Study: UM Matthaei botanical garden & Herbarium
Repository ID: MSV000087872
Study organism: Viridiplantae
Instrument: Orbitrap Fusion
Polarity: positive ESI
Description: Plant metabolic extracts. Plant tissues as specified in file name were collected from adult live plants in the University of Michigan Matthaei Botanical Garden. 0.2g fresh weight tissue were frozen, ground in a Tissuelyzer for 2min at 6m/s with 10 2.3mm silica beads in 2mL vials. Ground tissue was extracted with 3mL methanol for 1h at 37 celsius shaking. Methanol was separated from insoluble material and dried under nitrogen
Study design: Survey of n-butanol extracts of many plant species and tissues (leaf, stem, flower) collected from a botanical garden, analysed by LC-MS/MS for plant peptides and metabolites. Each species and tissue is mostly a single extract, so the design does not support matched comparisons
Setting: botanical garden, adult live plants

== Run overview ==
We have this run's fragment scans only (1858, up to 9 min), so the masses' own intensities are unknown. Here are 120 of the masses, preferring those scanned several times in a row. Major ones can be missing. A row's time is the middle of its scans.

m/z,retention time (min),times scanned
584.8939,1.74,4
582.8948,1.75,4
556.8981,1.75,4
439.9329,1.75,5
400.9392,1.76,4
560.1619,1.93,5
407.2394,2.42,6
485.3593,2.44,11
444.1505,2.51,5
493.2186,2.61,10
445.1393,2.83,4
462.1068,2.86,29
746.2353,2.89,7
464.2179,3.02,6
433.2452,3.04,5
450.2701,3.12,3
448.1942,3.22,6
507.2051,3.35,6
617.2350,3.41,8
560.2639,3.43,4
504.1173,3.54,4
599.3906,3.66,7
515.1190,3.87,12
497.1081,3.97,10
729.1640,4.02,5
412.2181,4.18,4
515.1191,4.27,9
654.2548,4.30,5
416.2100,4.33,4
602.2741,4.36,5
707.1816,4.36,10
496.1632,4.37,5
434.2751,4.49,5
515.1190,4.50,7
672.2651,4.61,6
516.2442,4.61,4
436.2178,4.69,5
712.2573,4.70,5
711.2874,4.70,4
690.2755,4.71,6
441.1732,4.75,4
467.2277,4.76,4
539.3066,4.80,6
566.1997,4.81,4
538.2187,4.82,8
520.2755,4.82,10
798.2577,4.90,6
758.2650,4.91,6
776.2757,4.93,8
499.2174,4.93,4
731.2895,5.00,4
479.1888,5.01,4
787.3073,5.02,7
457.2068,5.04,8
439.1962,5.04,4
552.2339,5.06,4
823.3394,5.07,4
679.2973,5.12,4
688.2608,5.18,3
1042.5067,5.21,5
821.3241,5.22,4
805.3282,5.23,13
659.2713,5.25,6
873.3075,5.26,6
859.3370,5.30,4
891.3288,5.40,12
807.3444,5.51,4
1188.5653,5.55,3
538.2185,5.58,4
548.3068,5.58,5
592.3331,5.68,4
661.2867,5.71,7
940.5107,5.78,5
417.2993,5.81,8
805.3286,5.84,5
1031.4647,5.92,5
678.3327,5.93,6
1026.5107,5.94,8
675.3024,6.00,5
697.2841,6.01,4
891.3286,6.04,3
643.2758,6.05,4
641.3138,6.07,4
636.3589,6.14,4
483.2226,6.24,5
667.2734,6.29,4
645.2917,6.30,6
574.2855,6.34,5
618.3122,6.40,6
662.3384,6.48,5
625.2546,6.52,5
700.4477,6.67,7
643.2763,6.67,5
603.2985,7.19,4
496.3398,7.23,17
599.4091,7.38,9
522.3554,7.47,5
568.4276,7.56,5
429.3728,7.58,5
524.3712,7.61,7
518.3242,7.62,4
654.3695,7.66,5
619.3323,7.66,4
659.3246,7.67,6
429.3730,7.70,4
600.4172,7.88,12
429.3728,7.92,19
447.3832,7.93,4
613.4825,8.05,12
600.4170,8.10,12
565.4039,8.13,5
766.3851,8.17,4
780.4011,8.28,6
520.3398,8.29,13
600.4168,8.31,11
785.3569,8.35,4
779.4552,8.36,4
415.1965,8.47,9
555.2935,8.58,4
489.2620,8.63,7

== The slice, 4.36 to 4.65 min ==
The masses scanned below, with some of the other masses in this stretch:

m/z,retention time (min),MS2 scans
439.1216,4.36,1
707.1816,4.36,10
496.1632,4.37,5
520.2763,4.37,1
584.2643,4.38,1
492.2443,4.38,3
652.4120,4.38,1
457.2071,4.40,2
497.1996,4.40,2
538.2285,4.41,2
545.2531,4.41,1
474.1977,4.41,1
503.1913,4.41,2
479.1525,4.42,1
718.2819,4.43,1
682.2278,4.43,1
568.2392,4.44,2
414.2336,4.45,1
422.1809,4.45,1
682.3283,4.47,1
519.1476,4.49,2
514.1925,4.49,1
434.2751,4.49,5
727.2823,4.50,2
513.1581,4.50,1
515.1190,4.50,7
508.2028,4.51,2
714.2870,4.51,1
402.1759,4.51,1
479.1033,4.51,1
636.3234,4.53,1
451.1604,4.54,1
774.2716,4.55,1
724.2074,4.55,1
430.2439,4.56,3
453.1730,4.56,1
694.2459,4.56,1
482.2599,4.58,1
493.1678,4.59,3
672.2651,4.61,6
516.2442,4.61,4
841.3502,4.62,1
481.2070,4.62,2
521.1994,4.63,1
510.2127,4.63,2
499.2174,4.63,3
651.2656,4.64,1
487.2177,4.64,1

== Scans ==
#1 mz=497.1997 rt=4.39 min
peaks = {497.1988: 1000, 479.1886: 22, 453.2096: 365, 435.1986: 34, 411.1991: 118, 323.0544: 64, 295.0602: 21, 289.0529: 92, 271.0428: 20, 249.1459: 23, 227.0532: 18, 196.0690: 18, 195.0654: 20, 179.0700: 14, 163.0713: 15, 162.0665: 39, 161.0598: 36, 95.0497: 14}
Likely formula C22H34O11 ([M+Na]+, ion C22H34NaO11+).
Fragment ions:
- 161.0598 C10H9O2+
- 195.0654 C10H11O4+
- 227.0532 C8H12NaO6+
- 249.1459 C13H22NaO3+
- 271.0428 C9H12NaO8+
- 289.0529 C9H14NaO9+
- 411.1991 C19H32NaO8+
- 435.1986 C21H32NaO8+
- 453.2096 C21H34NaO9+
- 479.1886 C22H32NaO10+
- 497.1988 precursor

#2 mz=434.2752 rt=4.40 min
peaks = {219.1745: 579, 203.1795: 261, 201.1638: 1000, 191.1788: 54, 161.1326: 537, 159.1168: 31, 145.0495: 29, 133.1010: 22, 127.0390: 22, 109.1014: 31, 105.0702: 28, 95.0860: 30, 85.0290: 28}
Likely formula C21H36O8 ([M+NH4]+, ion C21H40NO8+). Class: Prenol lipids.
Fragment ions:
- 161.1326 C12H17+
- 191.1788 C14H23+
- 201.1638 C15H21+
- 203.1795 C15H23+
- 219.1745 C15H23O+

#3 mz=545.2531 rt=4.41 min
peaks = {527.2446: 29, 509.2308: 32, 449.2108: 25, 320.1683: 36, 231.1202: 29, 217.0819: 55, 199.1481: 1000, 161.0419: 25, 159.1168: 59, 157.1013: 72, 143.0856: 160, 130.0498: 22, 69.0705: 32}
Formula C24H30F2N10O3 ([M+H]+), rings plus double bonds: 14. No structure assigned.
Fragment ions:
- 159.1168 C12H15+
- 217.0819 C14H11F2+

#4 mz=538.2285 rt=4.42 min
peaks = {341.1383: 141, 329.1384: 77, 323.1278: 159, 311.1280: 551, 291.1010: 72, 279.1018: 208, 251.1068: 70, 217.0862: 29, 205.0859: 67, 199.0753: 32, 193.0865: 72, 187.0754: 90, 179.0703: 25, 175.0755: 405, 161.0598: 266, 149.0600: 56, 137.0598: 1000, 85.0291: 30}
[M+NH4]+ of Dehydrodiconiferyl alcohol 4-O-beta-D-glucopyranoside (C26H32O11); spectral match. COc1cc(C2Oc3c(OC)cc(C=CCO)cc3C2CO)ccc1OC1OC(CO)C(O)C(O)C1O Isomers are not excluded. Class: Phenylpropanoids and polyketides / 2-arylbenzofuran flavonoids.
Fragment ions:
- 85.0291 C4H5O2+
- 137.0598 C8H9O2+
- 149.0600 C9H9O2+
- 161.0598 C10H9O2+
- 175.0755 C11H11O2+
- 187.0754 C12H11O2+
- 193.0865 C11H13O3+
- 199.0753 C13H11O2+
- 205.0859 C12H13O3+
- 217.0862 C13H13O3+
- 251.1068 C17H15O2+
- 279.1018 C18H15O3+
- 291.1010 C19H15O3+
- 311.1280 C19H19O4+
- 329.1384 C19H21O5+
- 341.1383 C20H21O5+

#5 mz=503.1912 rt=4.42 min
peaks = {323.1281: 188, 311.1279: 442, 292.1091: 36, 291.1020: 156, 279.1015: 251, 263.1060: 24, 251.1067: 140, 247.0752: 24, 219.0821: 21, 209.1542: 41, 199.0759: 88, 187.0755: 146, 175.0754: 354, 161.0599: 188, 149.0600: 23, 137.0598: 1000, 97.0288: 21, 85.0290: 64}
Comes out with scan 4, and together they fit one molecule, C26H32O11, as [M+NH4]+ there and [M+H-H2O]+ here. That would make the ion C26H31O10+.
Fragment ions:
- 85.0290 C4H5O2+
- 137.0598 C8H9O2+
- 161.0599 C10H9O2+
- 175.0754 C11H11O2+
- 187.0755 C12H11O2+
- 199.0759 C13H11O2+
- 209.1542 C13H21O2+
- 251.1067 C17H15O2+
- 279.1015 C18H15O3+
- 291.1020 C19H15O3+
- 311.1279 C19H19O4+
- 323.1281 C20H19O4+

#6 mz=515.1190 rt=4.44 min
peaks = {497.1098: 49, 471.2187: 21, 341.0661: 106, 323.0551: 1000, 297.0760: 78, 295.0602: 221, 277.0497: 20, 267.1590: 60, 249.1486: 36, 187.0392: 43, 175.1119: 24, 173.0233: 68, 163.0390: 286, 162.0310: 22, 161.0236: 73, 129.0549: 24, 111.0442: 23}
Ion formula C25H23O12+; adduct and structure open.
Fragment ions:
- 161.0236 C9H5O3+
- 163.0390 C9H7O3+
- 187.0392 C11H7O3+
- 295.0602 C17H11O5+
- 297.0760 C17H13O5+
- 323.0551 C18H11O6+
- 341.0661 C18H13O7+
- 497.1098 C25H21O11+

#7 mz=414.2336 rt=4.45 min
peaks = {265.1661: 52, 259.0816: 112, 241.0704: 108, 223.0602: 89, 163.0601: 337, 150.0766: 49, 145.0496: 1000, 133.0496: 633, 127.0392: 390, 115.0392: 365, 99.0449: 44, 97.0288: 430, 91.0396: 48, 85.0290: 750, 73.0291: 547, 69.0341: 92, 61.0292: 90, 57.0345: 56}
[M+NH4]+ of C17H32O10; a weak lead is hexyl 6-O-pentopyranosylhexopyranoside, CCCCCCOC1OC(COC2OCC(O)C(O)C2O)C(O)C(O)C1O or something close to it.
Fragment ions:
- 57.0345 C3H5O+
- 61.0292 C2H5O2+
- 69.0341 C4H5O+
- 73.0291 C3H5O2+
- 85.0290 C4H5O2+
- 91.0396 C3H7O3+
- 97.0288 C5H5O2+
- 99.0449 C5H7O2+
- 115.0392 C5H7O3+
- 127.0392 C6H7O3+
- 133.0496 C5H9O4+
- 145.0496 C6H9O4+
- 150.0766 C5H12NO4+
- 163.0601 C6H11O5+
- 223.0602 C11H11O5+
Structure candidates for C17H32O10 [M+NH4]+, most likely first:
- hexyl 6-O-pentopyranosylhexopyranoside, CCCCCCOC1OC(COC2OCC(O)C(O)C2O)C(O)C(O)C1O (42%)
- 1-Hexanol arabinosylglucoside, CCCCCCOC1OC(COC2OC(CO)C(O)C2O)C(O)C(O)C1O (9%)
- other (49%)

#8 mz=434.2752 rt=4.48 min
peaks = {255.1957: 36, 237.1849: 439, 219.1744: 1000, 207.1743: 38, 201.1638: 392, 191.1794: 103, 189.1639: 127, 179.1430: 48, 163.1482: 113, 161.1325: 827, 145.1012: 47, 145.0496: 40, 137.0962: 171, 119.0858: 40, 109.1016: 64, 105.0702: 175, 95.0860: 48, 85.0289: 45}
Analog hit: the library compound | CC(=O)CCC1=C(C)C(OC2OC(CO)C(O)C(O)C2O)C(O)CC1(C)C | [M+NH4]+ | delta +28.0313 | +C2H4. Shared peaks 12, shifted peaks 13. Likely C21H36O8, observed as [M+NH4]+. The link is tentative.
Fragment ions:
- 85.0289 C4H5O2+
- 95.0860 C7H11+
- 105.0702 C8H9+
- 109.1016 C8H13+
- 119.0858 C9H11+
- 137.0962 C9H13O+
- 145.0496 C6H9O4+
- 145.1012 C11H13+
- 161.1325 C12H17+
- 163.1482 C12H19+
- 179.1430 C12H19O+
- 191.1794 C14H23+
- 201.1638 C15H21+
- 219.1744 C15H23O+
- 237.1849 C15H25O2+
- 255.1957 C15H27O3+

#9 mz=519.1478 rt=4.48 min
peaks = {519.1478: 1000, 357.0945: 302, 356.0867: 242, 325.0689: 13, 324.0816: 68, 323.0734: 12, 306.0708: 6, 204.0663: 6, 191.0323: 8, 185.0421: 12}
Likely formula C23H28O12 ([M+Na]+, ion C23H28NaO12+).
Fragment ions:
- 324.0816 C13H17NaO8+•
- 325.0689 C16H14NaO6+
- 356.0867 C17H17NaO7+•
- 357.0945 C17H18NaO7+
- 519.1478 precursor

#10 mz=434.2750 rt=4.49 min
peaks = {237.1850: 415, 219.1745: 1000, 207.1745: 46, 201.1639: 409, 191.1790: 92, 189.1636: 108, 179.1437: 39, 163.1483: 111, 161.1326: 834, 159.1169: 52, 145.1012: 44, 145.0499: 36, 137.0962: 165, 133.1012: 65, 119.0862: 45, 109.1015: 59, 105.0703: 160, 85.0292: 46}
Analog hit: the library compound | CC(=O)CCC1=C(C)C(OC2OC(CO)C(O)C(O)C2O)C(O)CC1(C)C | [M+NH4]+ | delta +28.0313 | +C2H4. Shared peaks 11, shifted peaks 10. So [M+NH4]+ of C21H36O8. The formula is firmer than the structure.
Fragment ions:
- 85.0292 C4H5O2+
- 105.0703 C8H9+
- 109.1015 C8H13+
- 119.0862 C9H11+
- 133.1012 C10H13+
- 137.0962 C9H13O+
- 145.0499 C6H9O4+
- 145.1012 C11H13+
- 159.1169 C12H15+
- 161.1326 C12H17+
- 163.1483 C12H19+
- 179.1437 C12H19O+
- 191.1790 C14H23+
- 201.1639 C15H21+
- 219.1745 C15H23O+
- 237.1850 C15H25O2+

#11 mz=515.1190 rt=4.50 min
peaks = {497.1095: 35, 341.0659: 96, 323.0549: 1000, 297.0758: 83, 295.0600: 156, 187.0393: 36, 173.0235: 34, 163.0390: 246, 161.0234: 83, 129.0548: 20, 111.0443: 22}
Ion formula C25H23O12+; adduct and structure open.
Fragment ions:
- 161.0234 C9H5O3+
- 163.0390 C9H7O3+
- 295.0600 C17H11O5+
- 297.0758 C17H13O5+
- 323.0549 C18H11O6+
- 341.0659 C18H13O7+

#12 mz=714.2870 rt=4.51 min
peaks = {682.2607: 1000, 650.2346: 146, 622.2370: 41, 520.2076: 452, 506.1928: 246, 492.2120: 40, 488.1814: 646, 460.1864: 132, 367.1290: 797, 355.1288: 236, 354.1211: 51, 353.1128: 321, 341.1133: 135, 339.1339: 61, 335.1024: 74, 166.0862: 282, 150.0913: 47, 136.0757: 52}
Likely formula C35H43N3O13 ([M+H]+, ion C35H44N3O13+).
Fragment ions:
- 136.0757 C8H10NO+
- 150.0913 C9H12NO+
- 166.0862 C9H12NO2+
- 335.1024 C19H15N2O4+
- 339.1339 C19H19N2O4+
- 341.1133 C18H17N2O5+
- 353.1128 C19H17N2O5+
- 355.1288 C19H19N2O5+
- 367.1290 C20H19N2O5+
- 460.1864 C26H26N3O5+
- 488.1814 C27H26N3O6+
- 506.1928 C27H28N3O7+
- 520.2076 C28H30N3O7+
- 650.2346 C33H36N3O11+
- 682.2607 C34H40N3O12+

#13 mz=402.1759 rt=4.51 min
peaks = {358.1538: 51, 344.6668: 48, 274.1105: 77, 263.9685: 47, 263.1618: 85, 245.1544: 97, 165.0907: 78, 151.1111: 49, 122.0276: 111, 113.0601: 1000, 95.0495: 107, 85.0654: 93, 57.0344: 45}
Tentative composition C18H28NO9+.
Fragment ions:
- 57.0344 C3H5O+
- 85.0654 C5H9O+
- 95.0495 C6H7O+
- 113.0601 C6H9O2+
- 151.1111 C10H15O+
- 165.0907 C10H13O2+
- 245.1544 C16H21O2+

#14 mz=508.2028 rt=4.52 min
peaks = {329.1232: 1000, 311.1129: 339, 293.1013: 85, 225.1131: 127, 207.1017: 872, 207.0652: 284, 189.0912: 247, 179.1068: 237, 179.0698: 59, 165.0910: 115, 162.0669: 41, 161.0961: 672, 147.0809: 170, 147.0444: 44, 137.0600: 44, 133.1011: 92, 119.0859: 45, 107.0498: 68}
Likely formula C21H30O13 ([M+NH4]+, ion C21H34NO13+).
Fragment ions:
- 107.0498 C7H7O+
- 119.0859 C9H11+
- 133.1011 C10H13+
- 137.0600 C8H9O2+
- 147.0444 C9H7O2+
- 147.0809 C10H11O+
- 161.0961 C11H13O+
- 165.0910 C10H13O2+
- 179.0698 C10H11O3+
- 179.1068 C11H15O2+
- 189.0912 C12H13O2+
- 207.0652 C11H11O4+
- 207.1017 C12H15O3+
- 225.1131 C12H17O4+
- 311.1129 C15H19O7+
- 329.1232 C15H21O8+

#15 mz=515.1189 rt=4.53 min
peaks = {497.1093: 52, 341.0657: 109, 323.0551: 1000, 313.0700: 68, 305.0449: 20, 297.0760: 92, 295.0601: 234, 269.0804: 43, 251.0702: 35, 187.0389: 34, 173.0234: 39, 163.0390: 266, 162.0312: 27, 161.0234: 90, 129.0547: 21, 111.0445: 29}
Ion formula C25H23O12+; adduct and structure open.
Fragment ions:
- 161.0234 C9H5O3+
- 163.0390 C9H7O3+
- 269.0804 C16H13O4+
- 295.0601 C17H11O5+
- 297.0760 C17H13O5+
- 313.0700 C17H13O6+
- 323.0551 C18H11O6+
- 341.0657 C18H13O7+
- 497.1093 C25H21O11+

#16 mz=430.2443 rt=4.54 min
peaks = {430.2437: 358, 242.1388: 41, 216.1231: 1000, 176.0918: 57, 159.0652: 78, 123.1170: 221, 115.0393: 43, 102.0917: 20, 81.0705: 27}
Likely COC(=O)CCC(=O)OCCN1C(C)(C)CC(OC(=O)CCC(=O)OC)CC1(C)C (C21H35NO8, [M+H]+).
Fragment ions:
- 115.0393 C5H7O3+ (*C(=O)CCC(=O)OC)
- 123.1170 C9H15+
- 159.0652 C7H11O4+ (*CCOC(=O)CCC(=O)OC)
- 176.0918 C7H14NO4+
- 216.1231 C10H18NO4+
- 242.1388 C12H20NO4+
- 430.2437 precursor
Structure candidates for C21H35NO8 [M+H]+, most likely first:
- COC(=O)CCC(=O)OCCN1C(C)(C)CC(OC(=O)CCC(=O)OC)CC1(C)C (77%)
- other (23%)

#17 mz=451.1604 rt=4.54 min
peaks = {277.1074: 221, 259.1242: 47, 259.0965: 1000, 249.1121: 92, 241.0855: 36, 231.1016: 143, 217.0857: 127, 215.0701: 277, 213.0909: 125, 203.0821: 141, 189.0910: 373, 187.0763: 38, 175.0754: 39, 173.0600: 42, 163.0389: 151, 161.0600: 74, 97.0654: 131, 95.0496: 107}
Ion formula C22H27O10+; adduct and structure open.
Fragment ions:
- 95.0496 C6H7O+
- 97.0654 C6H9O+
- 161.0600 C10H9O2+
- 163.0389 C9H7O3+
- 173.0600 C11H9O2+
- 189.0910 C12H13O2+
- 213.0909 C14H13O2+
- 215.0701 C13H11O3+
- 217.0857 C13H13O3+
- 231.1016 C14H15O3+
- 249.1121 C14H17O4+
- 259.0965 C15H15O4+
- 277.1074 C15H17O5+

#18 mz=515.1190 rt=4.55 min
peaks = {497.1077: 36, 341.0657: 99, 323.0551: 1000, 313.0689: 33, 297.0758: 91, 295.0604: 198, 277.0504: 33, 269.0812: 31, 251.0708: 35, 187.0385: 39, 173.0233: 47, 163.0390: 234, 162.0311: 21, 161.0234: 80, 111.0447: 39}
Likely formula C25H22O12 ([M+H]+, ion C25H23O12+).
Fragment ions:
- 161.0234 C9H5O3+
- 163.0390 C9H7O3+
- 295.0604 C17H11O5+
- 297.0758 C17H13O5+
- 323.0551 C18H11O6+
- 341.0657 C18H13O7+

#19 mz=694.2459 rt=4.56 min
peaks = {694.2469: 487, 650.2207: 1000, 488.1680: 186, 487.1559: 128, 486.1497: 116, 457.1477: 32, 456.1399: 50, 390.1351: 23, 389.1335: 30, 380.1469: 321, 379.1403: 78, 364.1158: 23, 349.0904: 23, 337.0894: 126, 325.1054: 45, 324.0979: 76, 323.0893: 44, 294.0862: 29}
Likely formula C34H41NO13 ([M+Na]+, ion C34H41NNaO13+). This ion alone may not settle the call.
Fragment ions:
- 323.0893 C17H16NaO5+
- 325.1054 C17H18NaO5+
- 337.0894 C14H18NaO8+
- 379.1403 C19H23O8+
- 380.1469 C20H23NNaO5+
- 486.1497 C23H27NaO10+•
- 488.1680 C26H27NNaO7+
- 650.2207 C32H37NNaO12+
- 694.2469 precursor

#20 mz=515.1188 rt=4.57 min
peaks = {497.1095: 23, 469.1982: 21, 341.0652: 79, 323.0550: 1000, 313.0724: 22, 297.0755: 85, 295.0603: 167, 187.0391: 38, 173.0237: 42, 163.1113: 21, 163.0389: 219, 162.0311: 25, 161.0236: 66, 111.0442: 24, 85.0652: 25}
Ion formula C25H23O12+; adduct and structure open.
Fragment ions:
- 161.0236 C9H5O3+
- 163.0389 C9H7O3+
- 295.0603 C17H11O5+
- 297.0755 C17H13O5+
- 323.0550 C18H11O6+
- 341.0652 C18H13O7+

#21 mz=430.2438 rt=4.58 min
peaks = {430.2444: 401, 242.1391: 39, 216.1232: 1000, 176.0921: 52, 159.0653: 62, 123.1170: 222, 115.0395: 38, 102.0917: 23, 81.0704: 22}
Ion formula C21H36NO8+; adduct and structure open.
Fragment ions:
- 123.1170 C9H15+
- 159.0653 C7H11O4+
- 176.0921 C7H14NO4+
- 216.1232 C10H18NO4+
- 430.2444 precursor

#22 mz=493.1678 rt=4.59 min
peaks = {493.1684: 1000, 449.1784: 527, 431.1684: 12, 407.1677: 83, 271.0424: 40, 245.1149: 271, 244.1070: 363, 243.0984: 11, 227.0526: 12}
Likely formula C22H30O11 ([M+Na]+, ion C22H30NaO11+).
Fragment ions:
- 244.1070 C13H17NaO3+•
- 245.1149 C13H18NaO3+
- 271.0424 C9H12NaO8+
- 407.1677 C19H28NaO8+
- 449.1784 C21H30NaO9+
- 493.1684 precursor

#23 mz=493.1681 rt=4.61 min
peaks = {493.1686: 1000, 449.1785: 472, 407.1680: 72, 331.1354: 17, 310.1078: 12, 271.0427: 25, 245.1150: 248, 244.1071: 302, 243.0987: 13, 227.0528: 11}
Likely formula C22H30O11 ([M+Na]+, ion C22H30NaO11+).
Fragment ions:
- 244.1071 C13H17NaO3+•
- 245.1150 C13H18NaO3+
- 271.0427 C9H12NaO8+
- 407.1680 C19H28NaO8+
- 449.1785 C21H30NaO9+
- 493.1686 precursor

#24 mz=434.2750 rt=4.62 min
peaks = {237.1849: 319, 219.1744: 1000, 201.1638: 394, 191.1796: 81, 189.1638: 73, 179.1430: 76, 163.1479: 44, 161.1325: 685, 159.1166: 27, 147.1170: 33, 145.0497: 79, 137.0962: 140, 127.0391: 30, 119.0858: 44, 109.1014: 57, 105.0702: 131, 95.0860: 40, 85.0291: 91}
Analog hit: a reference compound | CC(=O)CCC1=C(C)C(OC2OC(CO)C(O)C(O)C2O)C(O)CC1(C)C | [M+NH4]+ | delta +28.0313 | +C2H4. 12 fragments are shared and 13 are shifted. Ion C21H40NO8+, neutral C21H36O8. The scaffold is a hypothesis.
Fragment ions:
- 85.0291 C4H5O2+
- 95.0860 C7H11+
- 105.0702 C8H9+
- 109.1014 C8H13+
- 119.0858 C9H11+
- 137.0962 C9H13O+
- 145.0497 C6H9O4+
- 147.1170 C11H15+
- 159.1166 C12H15+
- 161.1325 C12H17+
- 163.1479 C12H19+
- 179.1430 C12H19O+
- 191.1796 C14H23+
- 201.1638 C15H21+
- 219.1744 C15H23O+
- 237.1849 C15H25O2+

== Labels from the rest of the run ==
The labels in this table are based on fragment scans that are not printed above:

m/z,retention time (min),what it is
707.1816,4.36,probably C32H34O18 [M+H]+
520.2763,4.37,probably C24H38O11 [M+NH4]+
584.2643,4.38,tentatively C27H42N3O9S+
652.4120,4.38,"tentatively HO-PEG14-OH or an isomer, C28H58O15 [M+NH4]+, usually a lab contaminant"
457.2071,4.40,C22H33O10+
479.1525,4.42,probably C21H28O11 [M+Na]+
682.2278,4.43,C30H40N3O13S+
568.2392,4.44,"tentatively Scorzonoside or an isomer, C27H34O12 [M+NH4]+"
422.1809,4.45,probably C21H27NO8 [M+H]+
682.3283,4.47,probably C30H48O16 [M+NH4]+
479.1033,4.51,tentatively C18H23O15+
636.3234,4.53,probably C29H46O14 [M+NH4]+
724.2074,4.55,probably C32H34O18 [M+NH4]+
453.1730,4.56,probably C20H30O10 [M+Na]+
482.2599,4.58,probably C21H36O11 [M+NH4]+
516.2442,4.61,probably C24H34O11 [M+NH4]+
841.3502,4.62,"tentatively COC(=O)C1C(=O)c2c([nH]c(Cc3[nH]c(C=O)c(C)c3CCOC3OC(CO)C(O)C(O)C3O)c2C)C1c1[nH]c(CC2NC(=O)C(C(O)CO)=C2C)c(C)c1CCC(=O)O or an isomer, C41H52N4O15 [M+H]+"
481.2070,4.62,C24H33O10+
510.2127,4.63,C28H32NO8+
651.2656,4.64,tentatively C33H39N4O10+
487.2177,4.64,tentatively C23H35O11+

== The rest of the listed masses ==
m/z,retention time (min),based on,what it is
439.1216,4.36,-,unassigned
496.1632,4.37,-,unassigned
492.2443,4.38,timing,probably [M+NH4]+ of the molecule that gives 497.1996 (C22H34O11)
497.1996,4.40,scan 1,probably C22H34O11 [M+Na]+
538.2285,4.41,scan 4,"putatively Dehydrodiconiferyl alcohol 4-O-beta-D-glucopyranoside or an isomer, C26H32O11 [M+NH4]+"
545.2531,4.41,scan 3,probably C24H30F2N10O3 [M+H]+
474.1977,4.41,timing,probably [M+NH4]+ of the molecule that gives 479.1525 (C21H28O11)
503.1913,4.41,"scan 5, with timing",probably [M+H-H2O]+ of the molecule that gives 538.2285 (C26H32O11)
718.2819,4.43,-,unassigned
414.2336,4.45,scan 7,"tentatively hexyl 6-O-pentopyranosylhexopyranoside or an isomer, C17H32O10 [M+NH4]+"
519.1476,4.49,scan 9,probably C23H28O12 [M+Na]+
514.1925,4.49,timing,probably [M+NH4]+ of the molecule that gives 519.1476 (C23H28O12)
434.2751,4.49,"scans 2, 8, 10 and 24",probably C21H36O8 [M+NH4]+
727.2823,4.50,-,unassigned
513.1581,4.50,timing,probably [M+Na]+ of the molecule that gives 508.2028 (C21H30O13)
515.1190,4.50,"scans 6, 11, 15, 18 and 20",probably C25H22O12 [M+H]+
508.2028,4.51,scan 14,probably C21H30O13 [M+NH4]+
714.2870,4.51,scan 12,probably C35H43N3O13 [M+H]+
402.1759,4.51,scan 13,tentatively C18H28NO9+
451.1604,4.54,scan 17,C22H27O10+
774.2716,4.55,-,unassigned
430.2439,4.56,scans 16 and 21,"likely COC(=O)CCC(=O)OCCN1C(C)(C)CC(OC(=O)CCC(=O)OC)CC1(C)C, C21H35NO8 [M+H]+, usually a lab contaminant"
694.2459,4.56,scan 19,probably C34H41NO13 [M+Na]+
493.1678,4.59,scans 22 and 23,probably C22H30O11 [M+Na]+
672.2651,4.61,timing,probably [M+H]+ of the molecule that gives 694.2459 (C34H41NO13)
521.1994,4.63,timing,probably [M+Na]+ of the molecule that gives 516.2442 (C24H34O11)
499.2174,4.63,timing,probably [M+H]+ of the molecule that gives 516.2442 (C24H34O11)

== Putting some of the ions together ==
- At 4.40 min, 2 masses probably come from one molecule, C22H34O11: 497.1996 [M+Na]+ and 492.2443 [M+NH4]+.
- At 4.41 min, 2 masses probably come from one molecule, putatively Dehydrodiconiferyl alcohol 4-O-beta-D-glucopyranoside or an isomer (C26H32O11): 538.2285 [M+NH4]+ and 503.1913 [M+H-H2O]+.
- At 4.42 min, 2 masses probably come from one molecule, C21H28O11: 479.1525 [M+Na]+ and 474.1977 [M+NH4]+.
- At 4.49 min, 2 masses probably come from one molecule, C23H28O12: 519.1476 [M+Na]+ and 514.1925 [M+NH4]+.
- At 4.51 min, 2 masses probably come from one molecule, C21H30O13: 508.2028 [M+NH4]+ and 513.1581 [M+Na]+.
- At 4.56 min, 2 masses probably come from one molecule, C34H41NO13: 694.2459 [M+Na]+ and 672.2651 [M+H]+.
- At 4.61 min, 3 masses probably come from one molecule, C24H34O11: 516.2442 [M+NH4]+, 499.2174 [M+H]+ and 521.1994 [M+Na]+.